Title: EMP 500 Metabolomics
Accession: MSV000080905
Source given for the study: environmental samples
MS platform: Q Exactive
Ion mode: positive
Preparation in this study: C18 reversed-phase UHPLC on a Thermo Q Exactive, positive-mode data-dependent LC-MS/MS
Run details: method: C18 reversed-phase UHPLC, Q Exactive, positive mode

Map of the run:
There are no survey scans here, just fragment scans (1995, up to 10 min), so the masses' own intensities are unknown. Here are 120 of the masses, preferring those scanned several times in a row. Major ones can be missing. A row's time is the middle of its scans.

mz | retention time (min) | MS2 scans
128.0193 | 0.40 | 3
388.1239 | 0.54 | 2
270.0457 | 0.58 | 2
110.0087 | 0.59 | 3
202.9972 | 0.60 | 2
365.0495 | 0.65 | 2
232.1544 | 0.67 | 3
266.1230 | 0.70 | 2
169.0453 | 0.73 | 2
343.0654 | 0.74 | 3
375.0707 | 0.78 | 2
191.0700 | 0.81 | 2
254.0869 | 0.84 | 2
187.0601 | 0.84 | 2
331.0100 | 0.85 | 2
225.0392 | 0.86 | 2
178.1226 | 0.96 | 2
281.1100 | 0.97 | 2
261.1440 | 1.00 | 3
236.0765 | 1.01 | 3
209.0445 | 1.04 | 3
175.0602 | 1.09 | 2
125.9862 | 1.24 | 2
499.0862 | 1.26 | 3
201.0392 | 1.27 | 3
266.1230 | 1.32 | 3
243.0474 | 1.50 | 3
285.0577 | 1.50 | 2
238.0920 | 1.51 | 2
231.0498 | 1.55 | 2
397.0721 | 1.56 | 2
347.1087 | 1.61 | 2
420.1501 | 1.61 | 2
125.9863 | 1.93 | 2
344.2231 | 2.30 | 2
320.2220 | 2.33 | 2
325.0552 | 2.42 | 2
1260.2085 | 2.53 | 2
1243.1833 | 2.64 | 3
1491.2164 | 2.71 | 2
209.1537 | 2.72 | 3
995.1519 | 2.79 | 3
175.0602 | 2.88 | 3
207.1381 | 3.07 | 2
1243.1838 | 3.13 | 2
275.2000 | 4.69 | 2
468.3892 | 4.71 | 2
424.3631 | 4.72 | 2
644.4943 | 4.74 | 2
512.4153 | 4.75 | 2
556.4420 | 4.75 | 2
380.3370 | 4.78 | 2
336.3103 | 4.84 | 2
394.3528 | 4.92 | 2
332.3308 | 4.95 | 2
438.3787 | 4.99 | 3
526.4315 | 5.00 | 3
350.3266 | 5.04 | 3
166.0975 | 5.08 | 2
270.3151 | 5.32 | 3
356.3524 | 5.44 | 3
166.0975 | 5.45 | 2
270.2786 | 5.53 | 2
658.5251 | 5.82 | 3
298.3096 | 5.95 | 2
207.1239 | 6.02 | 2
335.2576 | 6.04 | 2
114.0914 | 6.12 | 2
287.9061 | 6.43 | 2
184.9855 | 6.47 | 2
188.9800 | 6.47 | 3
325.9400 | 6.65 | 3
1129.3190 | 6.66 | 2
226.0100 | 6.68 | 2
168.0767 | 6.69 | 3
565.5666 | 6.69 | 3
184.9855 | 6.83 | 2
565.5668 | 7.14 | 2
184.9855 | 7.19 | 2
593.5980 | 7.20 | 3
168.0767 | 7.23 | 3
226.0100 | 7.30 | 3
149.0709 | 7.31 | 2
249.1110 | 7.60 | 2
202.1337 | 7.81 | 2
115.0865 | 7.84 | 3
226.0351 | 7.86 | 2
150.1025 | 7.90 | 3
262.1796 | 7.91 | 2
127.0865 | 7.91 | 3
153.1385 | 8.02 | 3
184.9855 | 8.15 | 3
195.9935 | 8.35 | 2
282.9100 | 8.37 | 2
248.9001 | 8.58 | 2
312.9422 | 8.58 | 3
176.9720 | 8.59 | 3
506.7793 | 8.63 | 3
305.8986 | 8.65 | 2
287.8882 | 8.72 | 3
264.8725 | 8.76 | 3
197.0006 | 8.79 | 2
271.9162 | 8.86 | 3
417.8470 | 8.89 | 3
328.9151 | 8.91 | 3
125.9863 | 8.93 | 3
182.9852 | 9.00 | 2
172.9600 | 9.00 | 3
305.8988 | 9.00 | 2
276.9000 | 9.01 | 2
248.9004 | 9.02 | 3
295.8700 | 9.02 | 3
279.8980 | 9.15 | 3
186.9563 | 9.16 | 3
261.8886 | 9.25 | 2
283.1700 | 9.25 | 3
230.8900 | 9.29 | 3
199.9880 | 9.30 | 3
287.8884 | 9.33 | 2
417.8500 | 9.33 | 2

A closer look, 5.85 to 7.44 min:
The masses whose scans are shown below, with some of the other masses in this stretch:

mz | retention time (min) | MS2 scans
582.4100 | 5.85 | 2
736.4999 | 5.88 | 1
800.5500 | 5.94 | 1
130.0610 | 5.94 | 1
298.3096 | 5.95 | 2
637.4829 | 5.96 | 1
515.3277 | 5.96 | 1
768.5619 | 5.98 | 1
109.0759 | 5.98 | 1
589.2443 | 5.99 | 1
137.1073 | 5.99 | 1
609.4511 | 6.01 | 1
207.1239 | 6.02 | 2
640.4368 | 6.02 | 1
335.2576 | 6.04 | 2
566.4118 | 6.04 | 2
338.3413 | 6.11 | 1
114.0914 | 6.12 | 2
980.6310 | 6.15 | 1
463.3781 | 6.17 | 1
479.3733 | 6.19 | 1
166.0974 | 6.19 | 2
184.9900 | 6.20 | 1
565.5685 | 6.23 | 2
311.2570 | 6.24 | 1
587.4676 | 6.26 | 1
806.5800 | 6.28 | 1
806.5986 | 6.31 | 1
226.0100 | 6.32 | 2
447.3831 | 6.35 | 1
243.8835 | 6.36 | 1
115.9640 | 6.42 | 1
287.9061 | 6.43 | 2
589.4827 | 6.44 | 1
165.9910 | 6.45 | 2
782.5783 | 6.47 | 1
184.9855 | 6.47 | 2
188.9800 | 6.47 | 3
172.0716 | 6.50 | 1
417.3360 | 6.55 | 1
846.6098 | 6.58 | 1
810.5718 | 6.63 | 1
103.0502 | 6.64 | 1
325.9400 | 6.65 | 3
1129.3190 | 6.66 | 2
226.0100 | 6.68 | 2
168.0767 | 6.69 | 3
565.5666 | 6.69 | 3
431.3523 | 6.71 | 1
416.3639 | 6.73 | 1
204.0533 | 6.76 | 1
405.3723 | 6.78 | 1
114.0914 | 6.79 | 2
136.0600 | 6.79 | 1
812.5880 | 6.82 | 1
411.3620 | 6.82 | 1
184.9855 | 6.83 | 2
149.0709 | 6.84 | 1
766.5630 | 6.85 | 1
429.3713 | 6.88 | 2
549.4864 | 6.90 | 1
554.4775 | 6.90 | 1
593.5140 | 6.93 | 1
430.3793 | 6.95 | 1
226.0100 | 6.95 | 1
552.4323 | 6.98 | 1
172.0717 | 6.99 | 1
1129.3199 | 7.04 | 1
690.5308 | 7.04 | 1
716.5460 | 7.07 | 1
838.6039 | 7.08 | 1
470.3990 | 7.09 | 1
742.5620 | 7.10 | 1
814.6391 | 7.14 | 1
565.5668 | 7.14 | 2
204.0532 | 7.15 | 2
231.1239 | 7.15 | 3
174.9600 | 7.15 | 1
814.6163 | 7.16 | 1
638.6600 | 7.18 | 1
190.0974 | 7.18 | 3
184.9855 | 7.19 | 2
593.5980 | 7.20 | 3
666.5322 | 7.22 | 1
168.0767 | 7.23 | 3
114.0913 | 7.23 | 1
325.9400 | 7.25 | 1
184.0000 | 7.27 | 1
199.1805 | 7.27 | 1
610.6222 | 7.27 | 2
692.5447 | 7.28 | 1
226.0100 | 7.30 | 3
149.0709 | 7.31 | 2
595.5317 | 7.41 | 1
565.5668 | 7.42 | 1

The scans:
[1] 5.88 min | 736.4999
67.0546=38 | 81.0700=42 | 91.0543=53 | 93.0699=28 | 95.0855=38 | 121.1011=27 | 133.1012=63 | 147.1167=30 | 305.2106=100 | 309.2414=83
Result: Tentative composition C41H70NO10+.
Peak assignments:
m/z 309.2414 C19H33O3+
m/z 305.2106 C19H29O3+
m/z 147.1167 C11H15+
m/z 133.1012 C10H13+
m/z 121.1011 C9H13+
m/z 95.0855 C7H11+
m/z 93.0699 C7H9+
m/z 91.0543 C7H7+
m/z 81.0700 C6H9+
m/z 67.0546 C5H7+

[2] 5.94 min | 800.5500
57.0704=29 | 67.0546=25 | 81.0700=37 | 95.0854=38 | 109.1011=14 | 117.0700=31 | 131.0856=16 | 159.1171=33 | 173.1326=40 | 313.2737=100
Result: Low-mass fragments fit 173.1326 C13H17+, 159.1171 C12H15+, 131.0856 C10H11+, 117.0700 C9H9+, 109.1011 C8H13+, 95.0854 C7H11+, 81.0700 C6H9+, 67.0546 C5H7+, 57.0704 C4H9+.

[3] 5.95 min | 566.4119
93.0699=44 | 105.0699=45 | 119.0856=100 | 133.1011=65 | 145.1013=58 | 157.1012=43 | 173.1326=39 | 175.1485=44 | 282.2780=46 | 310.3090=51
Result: Low-mass fragments fit 173.1326 C13H17+, 157.1012 C12H13+, 145.1013 C11H13+, 133.1011 C10H13+, 119.0856 C9H11+, 105.0699 C8H9+, 93.0699 C7H9+.

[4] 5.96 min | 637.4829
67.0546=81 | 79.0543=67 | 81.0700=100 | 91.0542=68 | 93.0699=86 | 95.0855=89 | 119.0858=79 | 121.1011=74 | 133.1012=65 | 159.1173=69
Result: Tentative composition C41H65O5+.
Peak assignments:
m/z 159.1173 C12H15+
m/z 133.1012 C10H13+
m/z 121.1011 C9H13+
m/z 119.0858 C9H11+
m/z 95.0855 C7H11+
m/z 93.0699 C7H9+
m/z 91.0542 C7H7+
m/z 81.0700 C6H9+
m/z 79.0543 C6H7+
m/z 67.0546 C5H7+

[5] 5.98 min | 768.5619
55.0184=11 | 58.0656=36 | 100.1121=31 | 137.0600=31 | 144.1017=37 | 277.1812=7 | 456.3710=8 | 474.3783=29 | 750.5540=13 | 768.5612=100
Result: Precursor loses H2O to 750.5540. Low-mass fragments fit 100.1121 C6H14N+, 58.0656 C3H8N+, 55.0184 C3H3O+.

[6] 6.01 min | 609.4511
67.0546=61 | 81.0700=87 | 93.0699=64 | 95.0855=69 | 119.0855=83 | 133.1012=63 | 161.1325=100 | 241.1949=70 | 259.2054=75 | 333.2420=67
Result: Tentative composition C39H61O5+.
Peak assignments:
m/z 333.2420 C21H33O3+
m/z 259.2054 C18H27O+
m/z 241.1949 C18H25+
m/z 161.1325 C12H17+
m/z 133.1012 C10H13+
m/z 119.0855 C9H11+
m/z 95.0855 C7H11+
m/z 93.0699 C7H9+
m/z 81.0700 C6H9+
m/z 67.0546 C5H7+

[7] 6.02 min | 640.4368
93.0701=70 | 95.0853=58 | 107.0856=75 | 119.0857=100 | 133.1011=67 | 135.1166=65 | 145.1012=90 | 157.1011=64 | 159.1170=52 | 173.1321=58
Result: Tentative composition C42H58NO4+.
Peak assignments:
m/z 173.1321 C13H17+
m/z 159.1170 C12H15+
m/z 157.1011 C12H13+
m/z 145.1012 C11H13+
m/z 135.1166 C10H15+
m/z 133.1011 C10H13+
m/z 119.0857 C9H11+
m/z 107.0856 C8H11+
m/z 95.0853 C7H11+
m/z 93.0701 C7H9+

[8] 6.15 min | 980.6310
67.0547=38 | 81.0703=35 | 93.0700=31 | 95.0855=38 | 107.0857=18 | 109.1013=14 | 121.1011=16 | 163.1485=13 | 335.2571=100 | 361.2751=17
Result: Low-mass fragments fit 163.1485 C12H19+, 121.1011 C9H13+, 109.1013 C8H13+, 107.0857 C8H11+, 95.0855 C7H11+, 93.0700 C7H9+, 81.0703 C6H9+, 67.0547 C5H7+.

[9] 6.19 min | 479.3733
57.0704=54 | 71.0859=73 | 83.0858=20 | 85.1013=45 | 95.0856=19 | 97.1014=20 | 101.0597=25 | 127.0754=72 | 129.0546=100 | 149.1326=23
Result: Tentative composition C29H51O5+. This ion alone may not settle the call.
Peak assignments:
m/z 149.1326 C11H17+
m/z 129.0546 C6H9O3+
m/z 127.0754 C7H11O2+
m/z 101.0597 C5H9O2+
m/z 97.1014 C7H13+
m/z 95.0856 C7H11+
m/z 85.1013 C6H13+
m/z 83.0858 C6H11+
m/z 71.0859 C5H11+
m/z 57.0704 C4H9+

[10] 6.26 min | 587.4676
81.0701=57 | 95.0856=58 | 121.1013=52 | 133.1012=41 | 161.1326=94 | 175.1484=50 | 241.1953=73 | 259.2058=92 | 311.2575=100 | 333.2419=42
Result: Tentative composition C37H63O5+.
Peak assignments:
m/z 333.2419 C21H33O3+
m/z 311.2575 C19H35O3+
m/z 259.2058 C18H27O+
m/z 241.1953 C18H25+
m/z 175.1484 C13H19+
m/z 161.1326 C12H17+
m/z 133.1012 C10H13+
m/z 121.1013 C9H13+
m/z 95.0856 C7H11+
m/z 81.0701 C6H9+

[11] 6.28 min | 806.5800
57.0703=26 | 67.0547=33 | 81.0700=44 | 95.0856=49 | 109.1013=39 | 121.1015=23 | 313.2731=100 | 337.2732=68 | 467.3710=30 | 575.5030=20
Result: Low-mass fragments fit 121.1015 C9H13+, 109.1013 C8H13+, 95.0856 C7H11+, 81.0700 C6H9+, 67.0547 C5H7+, 57.0703 C4H9+.

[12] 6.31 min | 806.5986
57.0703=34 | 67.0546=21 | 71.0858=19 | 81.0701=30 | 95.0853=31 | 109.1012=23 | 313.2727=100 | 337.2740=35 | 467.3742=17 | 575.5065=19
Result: Low-mass fragments fit 109.1012 C8H13+, 95.0853 C7H11+, 81.0701 C6H9+, 71.0858 C5H11+, 67.0546 C5H7+, 57.0703 C4H9+.

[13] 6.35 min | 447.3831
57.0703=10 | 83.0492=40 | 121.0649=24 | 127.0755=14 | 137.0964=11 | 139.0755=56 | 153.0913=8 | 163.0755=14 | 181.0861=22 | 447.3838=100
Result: Ion C29H51O3+, likely [M+H]+ of C29H50O3; structure open.
Possible structures for C29H50O3 [M+H]+ (probability):
CC1=C(C)C(=O)C2(CCC(C)CCCC(C)CCCC(C)CCCC(C)C)OC2(C)C1=O (11%)
Tocopherylquinone, CC1=C(C)C(=O)C(CCC(C)(O)CCCC(C)CCCC(C)CCCC(C)C)=C(C)C1=O (8%)
CC1=C(C)C2=C(CCC(C)(CCCC(C)CCCC(C)CCCC(C)C)O2)C(C)(O)C1=O (5%)
none of these (76%)
Peak assignments:
m/z 447.3838 C29H51O3+ precursor
m/z 181.0861 C10H13O3+
m/z 163.0755 C10H11O2+
m/z 153.0913 C9H13O2+
m/z 139.0755 C8H11O2+
m/z 137.0964 C9H13O+
m/z 127.0755 C7H11O2+
m/z 121.0649 C8H9O+
m/z 83.0492 C5H7O+
m/z 57.0703 C4H9+

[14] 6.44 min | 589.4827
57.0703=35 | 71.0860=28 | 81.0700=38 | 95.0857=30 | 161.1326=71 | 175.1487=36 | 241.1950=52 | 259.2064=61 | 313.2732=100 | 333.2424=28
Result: Ion C37H65O5+, likely [M+H]+ of C37H64O5; structure open. Class: Glycerolipids.
Peak assignments:
m/z 333.2424 C21H33O3+
m/z 313.2732 C19H37O3+
m/z 259.2064 C18H27O+
m/z 241.1950 C18H25+
m/z 175.1487 C13H19+
m/z 161.1326 C12H17+
m/z 95.0857 C7H11+
m/z 81.0700 C6H9+
m/z 71.0860 C5H11+
m/z 57.0703 C4H9+

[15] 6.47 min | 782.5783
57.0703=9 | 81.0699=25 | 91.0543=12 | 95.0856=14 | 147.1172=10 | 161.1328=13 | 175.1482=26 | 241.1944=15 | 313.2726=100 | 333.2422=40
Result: Low-mass fragments fit 161.1328 C12H17+, 147.1172 C11H15+, 95.0856 C7H11+, 91.0543 C7H7+, 81.0699 C6H9+, 57.0703 C4H9+.

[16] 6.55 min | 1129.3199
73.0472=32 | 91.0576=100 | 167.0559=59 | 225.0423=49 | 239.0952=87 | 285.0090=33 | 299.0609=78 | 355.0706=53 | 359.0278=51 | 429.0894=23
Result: Reads as siloxane background ion.

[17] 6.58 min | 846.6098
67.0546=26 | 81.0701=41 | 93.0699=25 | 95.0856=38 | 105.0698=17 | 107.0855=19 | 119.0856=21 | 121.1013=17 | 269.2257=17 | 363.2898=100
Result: Low-mass fragments fit 121.1013 C9H13+, 119.0856 C9H11+, 107.0855 C8H11+, 105.0698 C8H9+, 95.0856 C7H11+, 93.0699 C7H9+, 81.0701 C6H9+, 67.0546 C5H7+.

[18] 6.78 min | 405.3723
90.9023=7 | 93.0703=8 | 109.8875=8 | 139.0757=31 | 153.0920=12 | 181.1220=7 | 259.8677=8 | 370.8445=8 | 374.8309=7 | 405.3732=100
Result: Tentative composition C27H49O2+.
Possible structures for C27H48O2 [M+H]+ (probability):
5-henicosylbenzene-1,3-diol, CCCCCCCCCCCCCCCCCCCCCc1cc(O)cc(O)c1 (11%)
1,3-dimethoxy-5-nonadecylbenzene, CCCCCCCCCCCCCCCCCCCc1cc(OC)cc(OC)c1 (6%)
3-ethoxy-5-nonadecylphenol, CCCCCCCCCCCCCCCCCCCc1cc(O)cc(OCC)c1 (5%)
none of these (78%)
Peak assignments:
m/z 405.3732 C27H49O2+ precursor
m/z 181.1220 C11H17O2+
m/z 153.0920 C9H13O2+
m/z 139.0757 C8H11O2+
m/z 93.0703 C7H9+

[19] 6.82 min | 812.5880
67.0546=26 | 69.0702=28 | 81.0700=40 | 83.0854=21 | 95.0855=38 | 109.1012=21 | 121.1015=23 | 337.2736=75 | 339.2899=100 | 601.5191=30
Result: Low-mass fragments fit 121.1015 C9H13+, 109.1012 C8H13+, 95.0855 C7H11+, 83.0854 C6H11+, 81.0700 C6H9+, 69.0702 C5H9+, 67.0546 C5H7+.

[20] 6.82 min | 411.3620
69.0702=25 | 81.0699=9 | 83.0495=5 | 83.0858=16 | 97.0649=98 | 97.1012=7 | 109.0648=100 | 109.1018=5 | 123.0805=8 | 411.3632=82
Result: The ion is C29H47O+. Class: Steroids and steroid derivatives.
Peak assignments:
m/z 411.3632 C29H47O+ precursor
m/z 123.0805 C8H11O+
m/z 109.1018 C8H13+
m/z 109.0648 C7H9O+
m/z 97.1012 C7H13+
m/z 97.0649 C6H9O+
m/z 83.0858 C6H11+
m/z 83.0495 C5H7O+
m/z 81.0699 C6H9+
m/z 69.0702 C5H9+

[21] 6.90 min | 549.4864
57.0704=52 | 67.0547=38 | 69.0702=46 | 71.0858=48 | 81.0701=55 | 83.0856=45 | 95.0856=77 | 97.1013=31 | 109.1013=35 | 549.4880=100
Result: Ion C35H65O4+, likely [M+H-H2O]+ of C35H66O5; structure open. Class: Glycerolipids.
Peak assignments:
m/z 549.4880 C35H65O4+ precursor
m/z 109.1013 C8H13+
m/z 97.1013 C7H13+
m/z 95.0856 C7H11+
m/z 83.0856 C6H11+
m/z 81.0701 C6H9+
m/z 71.0858 C5H11+
m/z 69.0702 C5H9+
m/z 67.0547 C5H7+
m/z 57.0704 C4H9+

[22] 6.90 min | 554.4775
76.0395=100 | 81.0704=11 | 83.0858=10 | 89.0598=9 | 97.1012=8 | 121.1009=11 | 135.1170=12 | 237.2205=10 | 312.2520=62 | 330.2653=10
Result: Tentatively CC(C)CCCCCCCCCCCC(=O)OC(CCCCCCCCCCC(C)C)CC(=O)NCC(=O)O or a related isomer (C33H63NO5, [M+H]+). Class: Carboxylic acids and derivatives.
Possible structures for C33H63NO5 [M+H]+ (probability):
CC(C)CCCCCCCCCCCC(=O)OC(CCCCCCCCCCC(C)C)CC(=O)NCC(=O)O (18%)
Topostin B-553, CCCCCCCCCCCCCC(CC(=O)NCC(=O)O)OC(=O)CCCCCCCCCCCC(C)C (11%)
NAGly 15:0/16:0, CCCCCCCCCCCCCCC(=O)OC(CCCCCCCC)CCCCCCC(=O)NCC(=O)O (4%)
none of these (67%)
Peak assignments:
m/z 330.2653 C18H36NO4+
m/z 312.2520 C18H34NO3+
m/z 237.2205 C16H29O+
m/z 135.1170 C10H15+
m/z 121.1009 C9H13+
m/z 97.1012 C7H13+
m/z 83.0858 C6H11+
m/z 81.0704 C6H9+
m/z 76.0395 C2H6NO2+

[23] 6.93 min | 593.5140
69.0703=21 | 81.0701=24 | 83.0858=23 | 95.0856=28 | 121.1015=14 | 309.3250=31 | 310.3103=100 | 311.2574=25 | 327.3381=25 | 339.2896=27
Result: Tentative composition C37H69O5+.
Peak assignments:
m/z 339.2896 C21H39O3+
m/z 311.2574 C19H35O3+
m/z 121.1015 C9H13+
m/z 95.0856 C7H11+
m/z 83.0858 C6H11+
m/z 81.0701 C6H9+
m/z 69.0703 C5H9+

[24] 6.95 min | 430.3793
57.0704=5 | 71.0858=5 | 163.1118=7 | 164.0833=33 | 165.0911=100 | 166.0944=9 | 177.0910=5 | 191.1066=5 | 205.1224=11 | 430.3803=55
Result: Low-mass fragments fit 57.0704 C4H9+. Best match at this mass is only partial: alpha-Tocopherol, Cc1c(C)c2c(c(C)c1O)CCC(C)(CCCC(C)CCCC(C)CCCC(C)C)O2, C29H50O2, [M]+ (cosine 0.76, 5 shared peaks).

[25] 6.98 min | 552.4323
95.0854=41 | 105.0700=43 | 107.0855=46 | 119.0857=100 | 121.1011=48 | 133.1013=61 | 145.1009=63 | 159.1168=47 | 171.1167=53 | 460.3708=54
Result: Low-mass fragments fit 171.1167 C13H15+, 159.1168 C12H15+, 145.1009 C11H13+, 133.1013 C10H13+, 121.1011 C9H13+, 119.0857 C9H11+, 107.0855 C8H11+, 105.0700 C8H9+, 95.0854 C7H11+.

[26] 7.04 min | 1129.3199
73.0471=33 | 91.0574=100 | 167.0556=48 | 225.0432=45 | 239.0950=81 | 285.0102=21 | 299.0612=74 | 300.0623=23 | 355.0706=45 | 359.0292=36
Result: Reads as siloxane background ion.

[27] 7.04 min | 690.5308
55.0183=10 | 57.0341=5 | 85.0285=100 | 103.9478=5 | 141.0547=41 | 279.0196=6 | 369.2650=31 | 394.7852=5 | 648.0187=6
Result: Tentative composition C41H72NO7+.
Possible structures (probability):
CCC(CCCNC(=O)OC1CCC2(C)C(=CCC3C2CCC2(C)C(C(C)CCCC(C)C)CCC32)C1)COC1OC(C)C(O)C(O)C1O as [M+H]+ (12%)
Bacteriohopanetetrol glucosamine, CC(CCC(O)C(O)C(O)COC1OC(CO)C(O)C(O)C1N)C1CCC2(C)C1CCC1(C)C2CCC2C3(C)CCCC(C)(C)C3CCC21C as [M+H-H2O]+ (3%)
none of these (85%)
Peak assignments:
m/z 369.2650 C21H37O5+
m/z 141.0547 C7H9O3+
m/z 85.0285 C4H5O2+
m/z 57.0341 C3H5O+
m/z 55.0183 C3H3O+

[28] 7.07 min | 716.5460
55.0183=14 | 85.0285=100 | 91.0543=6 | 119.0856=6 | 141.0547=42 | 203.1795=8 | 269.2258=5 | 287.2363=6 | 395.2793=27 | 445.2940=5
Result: Low-mass fragments fit 119.0856 C9H11+, 91.0543 C7H7+, 85.0285 C4H5O2+, 55.0183 C3H3O+.

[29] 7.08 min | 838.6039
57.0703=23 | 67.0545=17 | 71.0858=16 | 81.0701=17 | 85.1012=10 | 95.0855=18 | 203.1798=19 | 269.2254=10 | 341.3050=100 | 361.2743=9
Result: Tentative composition C47H84NO11+.
Peak assignments:
m/z 361.2743 C23H37O3+
m/z 341.3050 C21H41O3+
m/z 269.2254 C20H29+
m/z 203.1798 C15H23+
m/z 95.0855 C7H11+
m/z 85.1012 C6H13+
m/z 81.0701 C6H9+
m/z 71.0858 C5H11+
m/z 67.0545 C5H7+
m/z 57.0703 C4H9+

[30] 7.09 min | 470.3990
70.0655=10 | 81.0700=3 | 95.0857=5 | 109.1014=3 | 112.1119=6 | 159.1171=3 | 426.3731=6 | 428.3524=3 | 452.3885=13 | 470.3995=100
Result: The ion is C31H52NO2+.
Peak assignments:
m/z 470.3995 C31H52NO2+ precursor
m/z 452.3885 C31H50NO+ loss of H2O
m/z 428.3524 C28H46NO2+ loss of C3H6
m/z 426.3731 C29H48NO+ loss of C2H4O
m/z 159.1171 C12H15+
m/z 112.1119 C7H14N+
m/z 109.1014 C8H13+
m/z 95.0857 C7H11+
m/z 81.0700 C6H9+
m/z 70.0655 C4H8N+

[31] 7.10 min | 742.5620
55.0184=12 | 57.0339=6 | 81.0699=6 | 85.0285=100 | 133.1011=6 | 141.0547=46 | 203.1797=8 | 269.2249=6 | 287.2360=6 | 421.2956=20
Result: Tentative formulas, best first: C45H76NO7+, score 0.63. If C45H76NO7+: peaks explained: 421.2956 C25H41O5+, 287.2360 C20H31O+, 269.2249 C20H29+, 203.1797 C15H23+, 141.0547 C7H9O3+, 133.1011 C10H13+, 85.0285 C4H5O2+, 81.0699 C6H9+, 57.0339 C3H5O+, 55.0184 C3H3O+.

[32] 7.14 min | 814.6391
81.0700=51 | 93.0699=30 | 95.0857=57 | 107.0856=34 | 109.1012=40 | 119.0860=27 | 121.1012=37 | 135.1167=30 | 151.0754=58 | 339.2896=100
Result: Low-mass fragments fit 135.1167 C10H15+, 121.1012 C9H13+, 119.0860 C9H11+, 109.1012 C8H13+, 107.0856 C8H11+, 95.0857 C7H11+, 93.0699 C7H9+, 81.0700 C6H9+.

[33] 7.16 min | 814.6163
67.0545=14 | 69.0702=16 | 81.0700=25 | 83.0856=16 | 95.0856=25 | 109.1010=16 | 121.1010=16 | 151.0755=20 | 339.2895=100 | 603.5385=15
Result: Low-mass fragments fit 121.1010 C9H13+, 109.1010 C8H13+, 95.0856 C7H11+, 83.0856 C6H11+, 81.0700 C6H9+, 69.0702 C5H9+, 67.0545 C5H7+.

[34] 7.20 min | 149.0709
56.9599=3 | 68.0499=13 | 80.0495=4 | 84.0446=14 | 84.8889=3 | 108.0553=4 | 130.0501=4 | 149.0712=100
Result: The ion is C8H9N2O+.
Peak assignments:
m/z 149.0712 C8H9N2O+ precursor
m/z 84.0446 C4H6NO+ loss of C4H3N
m/z 80.0495 C5H6N+ loss of C3H3NO
m/z 68.0499 C4H6N+ loss of C4H3NO

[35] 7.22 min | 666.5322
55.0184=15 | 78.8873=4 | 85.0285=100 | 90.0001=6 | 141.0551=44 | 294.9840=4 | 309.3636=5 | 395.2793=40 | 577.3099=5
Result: Low-mass fragments fit 141.0551 C7H9O3+, 85.0285 C4H5O2+, 55.0184 C3H3O+.

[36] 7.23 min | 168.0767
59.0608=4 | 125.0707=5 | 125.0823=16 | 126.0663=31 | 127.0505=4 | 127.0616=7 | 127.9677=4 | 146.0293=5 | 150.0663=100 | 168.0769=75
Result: Ion C7H10N3O2+, likely [M+H]+ of C7H9N3O2; structure open.
Possible structures for C7H9N3O2 [M+H]+ (probability):
N-(6-methoxypyrimidin-4-yl)acetamide, COc1cc(NC(C)=O)ncn1 (6%)
CC(=O)c1c(N)nc(C)[nH]c1=O (in silico) (4%)
N-(2-methyl-6-oxo-1H-pyrimidin-4-yl)acetamide, CC(=O)Nc1cc(=O)[nH]c(C)n1 (in silico) (3%)
none of these (87%)
Peak assignments:
m/z 168.0769 C7H10N3O2+ precursor
m/z 150.0663 C7H8N3O+ loss of H2O
m/z 126.0663 C5H8N3O+ loss of C2H2O
m/z 125.0707 C6H9N2O+ loss of HNCO

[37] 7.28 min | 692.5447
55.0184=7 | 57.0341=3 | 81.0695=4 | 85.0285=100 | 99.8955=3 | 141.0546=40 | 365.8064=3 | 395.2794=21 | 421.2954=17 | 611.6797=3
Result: Tentative composition C41H74NO7+.
Peak assignments:
m/z 421.2954 C25H41O5+
m/z 395.2794 C23H39O5+
m/z 141.0546 C7H9O3+
m/z 85.0285 C4H5O2+
m/z 81.0695 C6H9+
m/z 55.0184 C3H3O+

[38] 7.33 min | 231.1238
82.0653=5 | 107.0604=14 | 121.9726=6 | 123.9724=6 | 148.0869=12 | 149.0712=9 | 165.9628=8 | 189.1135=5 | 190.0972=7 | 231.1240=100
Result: The ion is C12H15N4O+.
Peak assignments:
m/z 231.1240 C12H15N4O+ precursor
m/z 190.0972 C10H12N3O+ loss of C2H3N
m/z 189.1135 C10H13N4+ loss of C2H2O
m/z 149.0712 C8H9N2O+ loss of C4H6N2
m/z 148.0869 C8H10N3+ loss of C4H5NO
m/z 107.0604 C6H7N2+ loss of C6H8N2O
m/z 82.0653 C5H8N+ loss of C7H7N3O

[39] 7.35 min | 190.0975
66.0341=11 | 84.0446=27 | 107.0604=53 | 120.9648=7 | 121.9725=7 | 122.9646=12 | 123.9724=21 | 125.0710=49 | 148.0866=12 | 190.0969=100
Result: The ion is C10H12N3O+. May be an in-source fragment.
Peak assignments:
m/z 190.0969 C10H12N3O+ precursor
m/z 148.0866 C8H10N3+ loss of C2H2O
m/z 125.0710 C6H9N2O+ loss of C4H3N
m/z 107.0604 C6H7N2+ loss of C4H5NO
m/z 84.0446 C4H6NO+ loss of C6H6N2
m/z 66.0341 C4H4N+ loss of C6H8N2O

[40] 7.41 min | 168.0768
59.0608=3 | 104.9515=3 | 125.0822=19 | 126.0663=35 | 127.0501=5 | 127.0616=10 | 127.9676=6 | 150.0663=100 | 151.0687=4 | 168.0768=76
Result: Ion C7H10N3O2+, likely [M+H]+ of C7H9N3O2; structure open.
Possible structures for C7H9N3O2 [M+H]+ (probability):
N-(6-methoxypyrimidin-4-yl)acetamide, COc1cc(NC(C)=O)ncn1 (6%)
CC(=O)c1c(N)nc(C)[nH]c1=O (in silico) (4%)
N-(2-methyl-6-oxo-1H-pyrimidin-4-yl)acetamide, CC(=O)Nc1cc(=O)[nH]c(C)n1 (in silico) (3%)
none of these (87%)
Peak assignments:
m/z 168.0768 C7H10N3O2+ precursor
m/z 150.0663 C7H8N3O+ loss of H2O
m/z 127.0501 C5H7N2O2+ loss of C2H3N
m/z 126.0663 C5H8N3O+ loss of C2H2O

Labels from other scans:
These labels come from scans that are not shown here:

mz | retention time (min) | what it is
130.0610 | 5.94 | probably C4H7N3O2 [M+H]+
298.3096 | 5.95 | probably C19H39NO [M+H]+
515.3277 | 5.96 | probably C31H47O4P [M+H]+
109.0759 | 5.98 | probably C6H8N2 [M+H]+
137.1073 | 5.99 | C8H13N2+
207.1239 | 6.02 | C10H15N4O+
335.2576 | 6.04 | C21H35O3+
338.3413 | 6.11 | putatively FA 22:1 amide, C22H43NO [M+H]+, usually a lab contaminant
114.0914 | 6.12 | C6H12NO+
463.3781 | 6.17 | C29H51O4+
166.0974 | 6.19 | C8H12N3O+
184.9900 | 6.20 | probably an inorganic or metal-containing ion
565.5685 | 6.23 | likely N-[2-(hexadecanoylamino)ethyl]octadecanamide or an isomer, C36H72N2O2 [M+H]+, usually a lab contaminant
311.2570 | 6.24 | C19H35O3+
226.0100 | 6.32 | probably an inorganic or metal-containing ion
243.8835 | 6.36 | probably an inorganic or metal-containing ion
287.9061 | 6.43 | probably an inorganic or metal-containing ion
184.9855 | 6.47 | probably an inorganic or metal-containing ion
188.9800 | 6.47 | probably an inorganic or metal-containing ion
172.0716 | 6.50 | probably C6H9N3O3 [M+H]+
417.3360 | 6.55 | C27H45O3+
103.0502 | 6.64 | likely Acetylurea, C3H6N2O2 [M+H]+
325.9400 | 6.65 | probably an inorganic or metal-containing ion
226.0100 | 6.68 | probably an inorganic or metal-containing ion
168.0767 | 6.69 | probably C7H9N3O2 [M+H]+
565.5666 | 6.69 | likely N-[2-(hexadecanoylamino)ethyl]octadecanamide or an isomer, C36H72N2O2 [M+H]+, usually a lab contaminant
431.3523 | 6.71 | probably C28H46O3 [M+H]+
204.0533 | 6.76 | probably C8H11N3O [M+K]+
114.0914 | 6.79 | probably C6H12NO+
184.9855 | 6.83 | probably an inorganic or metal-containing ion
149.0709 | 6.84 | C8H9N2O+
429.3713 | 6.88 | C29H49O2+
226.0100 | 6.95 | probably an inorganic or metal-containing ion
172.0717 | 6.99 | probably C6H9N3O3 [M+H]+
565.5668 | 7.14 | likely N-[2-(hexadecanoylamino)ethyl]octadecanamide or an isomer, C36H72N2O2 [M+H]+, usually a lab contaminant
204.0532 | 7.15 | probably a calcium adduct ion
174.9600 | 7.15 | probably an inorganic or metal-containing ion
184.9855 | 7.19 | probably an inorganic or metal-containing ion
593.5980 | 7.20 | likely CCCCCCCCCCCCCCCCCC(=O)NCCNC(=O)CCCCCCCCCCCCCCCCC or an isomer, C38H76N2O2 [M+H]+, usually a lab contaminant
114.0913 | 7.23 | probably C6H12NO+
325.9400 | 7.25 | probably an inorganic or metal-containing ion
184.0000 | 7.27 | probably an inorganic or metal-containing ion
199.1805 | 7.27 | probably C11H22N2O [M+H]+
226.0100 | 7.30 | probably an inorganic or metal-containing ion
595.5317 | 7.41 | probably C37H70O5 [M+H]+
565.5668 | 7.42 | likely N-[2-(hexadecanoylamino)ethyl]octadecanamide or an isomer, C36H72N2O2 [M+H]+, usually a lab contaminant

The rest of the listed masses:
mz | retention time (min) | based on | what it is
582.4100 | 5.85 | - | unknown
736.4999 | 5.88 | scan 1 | tentatively C41H70NO10+
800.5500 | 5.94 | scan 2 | unknown
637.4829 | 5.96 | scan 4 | tentatively C41H65O5+
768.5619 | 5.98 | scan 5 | unknown
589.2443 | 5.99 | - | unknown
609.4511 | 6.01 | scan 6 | tentatively C39H61O5+
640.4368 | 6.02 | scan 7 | tentatively C42H58NO4+
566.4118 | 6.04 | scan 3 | unknown
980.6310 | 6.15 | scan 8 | unknown
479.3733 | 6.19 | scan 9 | tentatively C29H51O5+
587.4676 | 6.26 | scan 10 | tentatively C37H63O5+
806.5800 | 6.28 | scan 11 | unknown
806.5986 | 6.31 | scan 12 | unknown
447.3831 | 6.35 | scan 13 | probably C29H50O3 [M+H]+
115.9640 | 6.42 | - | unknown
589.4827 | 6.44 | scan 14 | probably C37H64O5 [M+H]+
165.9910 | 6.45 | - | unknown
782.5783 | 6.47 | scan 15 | unknown
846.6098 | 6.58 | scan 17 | unknown
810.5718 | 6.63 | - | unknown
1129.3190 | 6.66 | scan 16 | probably a siloxane background ion
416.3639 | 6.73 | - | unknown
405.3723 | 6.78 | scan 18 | tentatively C27H49O2+
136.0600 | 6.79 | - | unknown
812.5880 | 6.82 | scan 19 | unknown
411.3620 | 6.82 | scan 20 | C29H47O+
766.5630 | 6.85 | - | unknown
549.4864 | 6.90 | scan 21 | probably C35H66O5 [M+H-H2O]+
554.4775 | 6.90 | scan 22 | tentatively CC(C)CCCCCCCCCCCC(=O)OC(CCCCCCCCCCC(C)C)CC(=O)NCC(=O)O or an isomer, C33H63NO5 [M+H]+
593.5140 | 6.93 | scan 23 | tentatively C37H69O5+
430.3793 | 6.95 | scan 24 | unknown
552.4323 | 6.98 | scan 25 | unknown
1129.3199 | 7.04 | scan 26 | probably a siloxane background ion
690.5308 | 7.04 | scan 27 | tentatively C41H72NO7+
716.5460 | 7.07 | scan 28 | unknown
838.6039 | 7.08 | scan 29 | tentatively C47H84NO11+
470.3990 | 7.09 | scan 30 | C31H52NO2+
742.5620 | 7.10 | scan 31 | unknown
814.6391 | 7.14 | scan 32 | unknown
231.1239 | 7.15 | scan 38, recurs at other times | C12H15N4O+ (perhaps background, or a peak's tail)
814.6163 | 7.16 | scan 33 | unknown
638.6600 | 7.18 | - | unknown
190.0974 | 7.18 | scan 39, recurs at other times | C10H12N3O+ (perhaps background, or a peak's tail)
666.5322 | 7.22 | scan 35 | unknown
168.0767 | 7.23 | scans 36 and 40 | probably C7H9N3O2 [M+H]+
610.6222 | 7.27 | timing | probably [M+NH4]+ of the molecule that gives 593.5980 (C38H76N2O2), usually a lab contaminant
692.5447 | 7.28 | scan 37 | tentatively C41H74NO7+
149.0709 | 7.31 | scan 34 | C8H9N2O+

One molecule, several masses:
- At 7.20 min, 2 masses probably come from one molecule, likely CCCCCCCCCCCCCCCCCC(=O)NCCNC(=O)CCCCCCCCCCCCCCCCC or an isomer (C38H76N2O2), usually a lab contaminant: 593.5980 [M+H]+ and 610.6222 [M+NH4]+.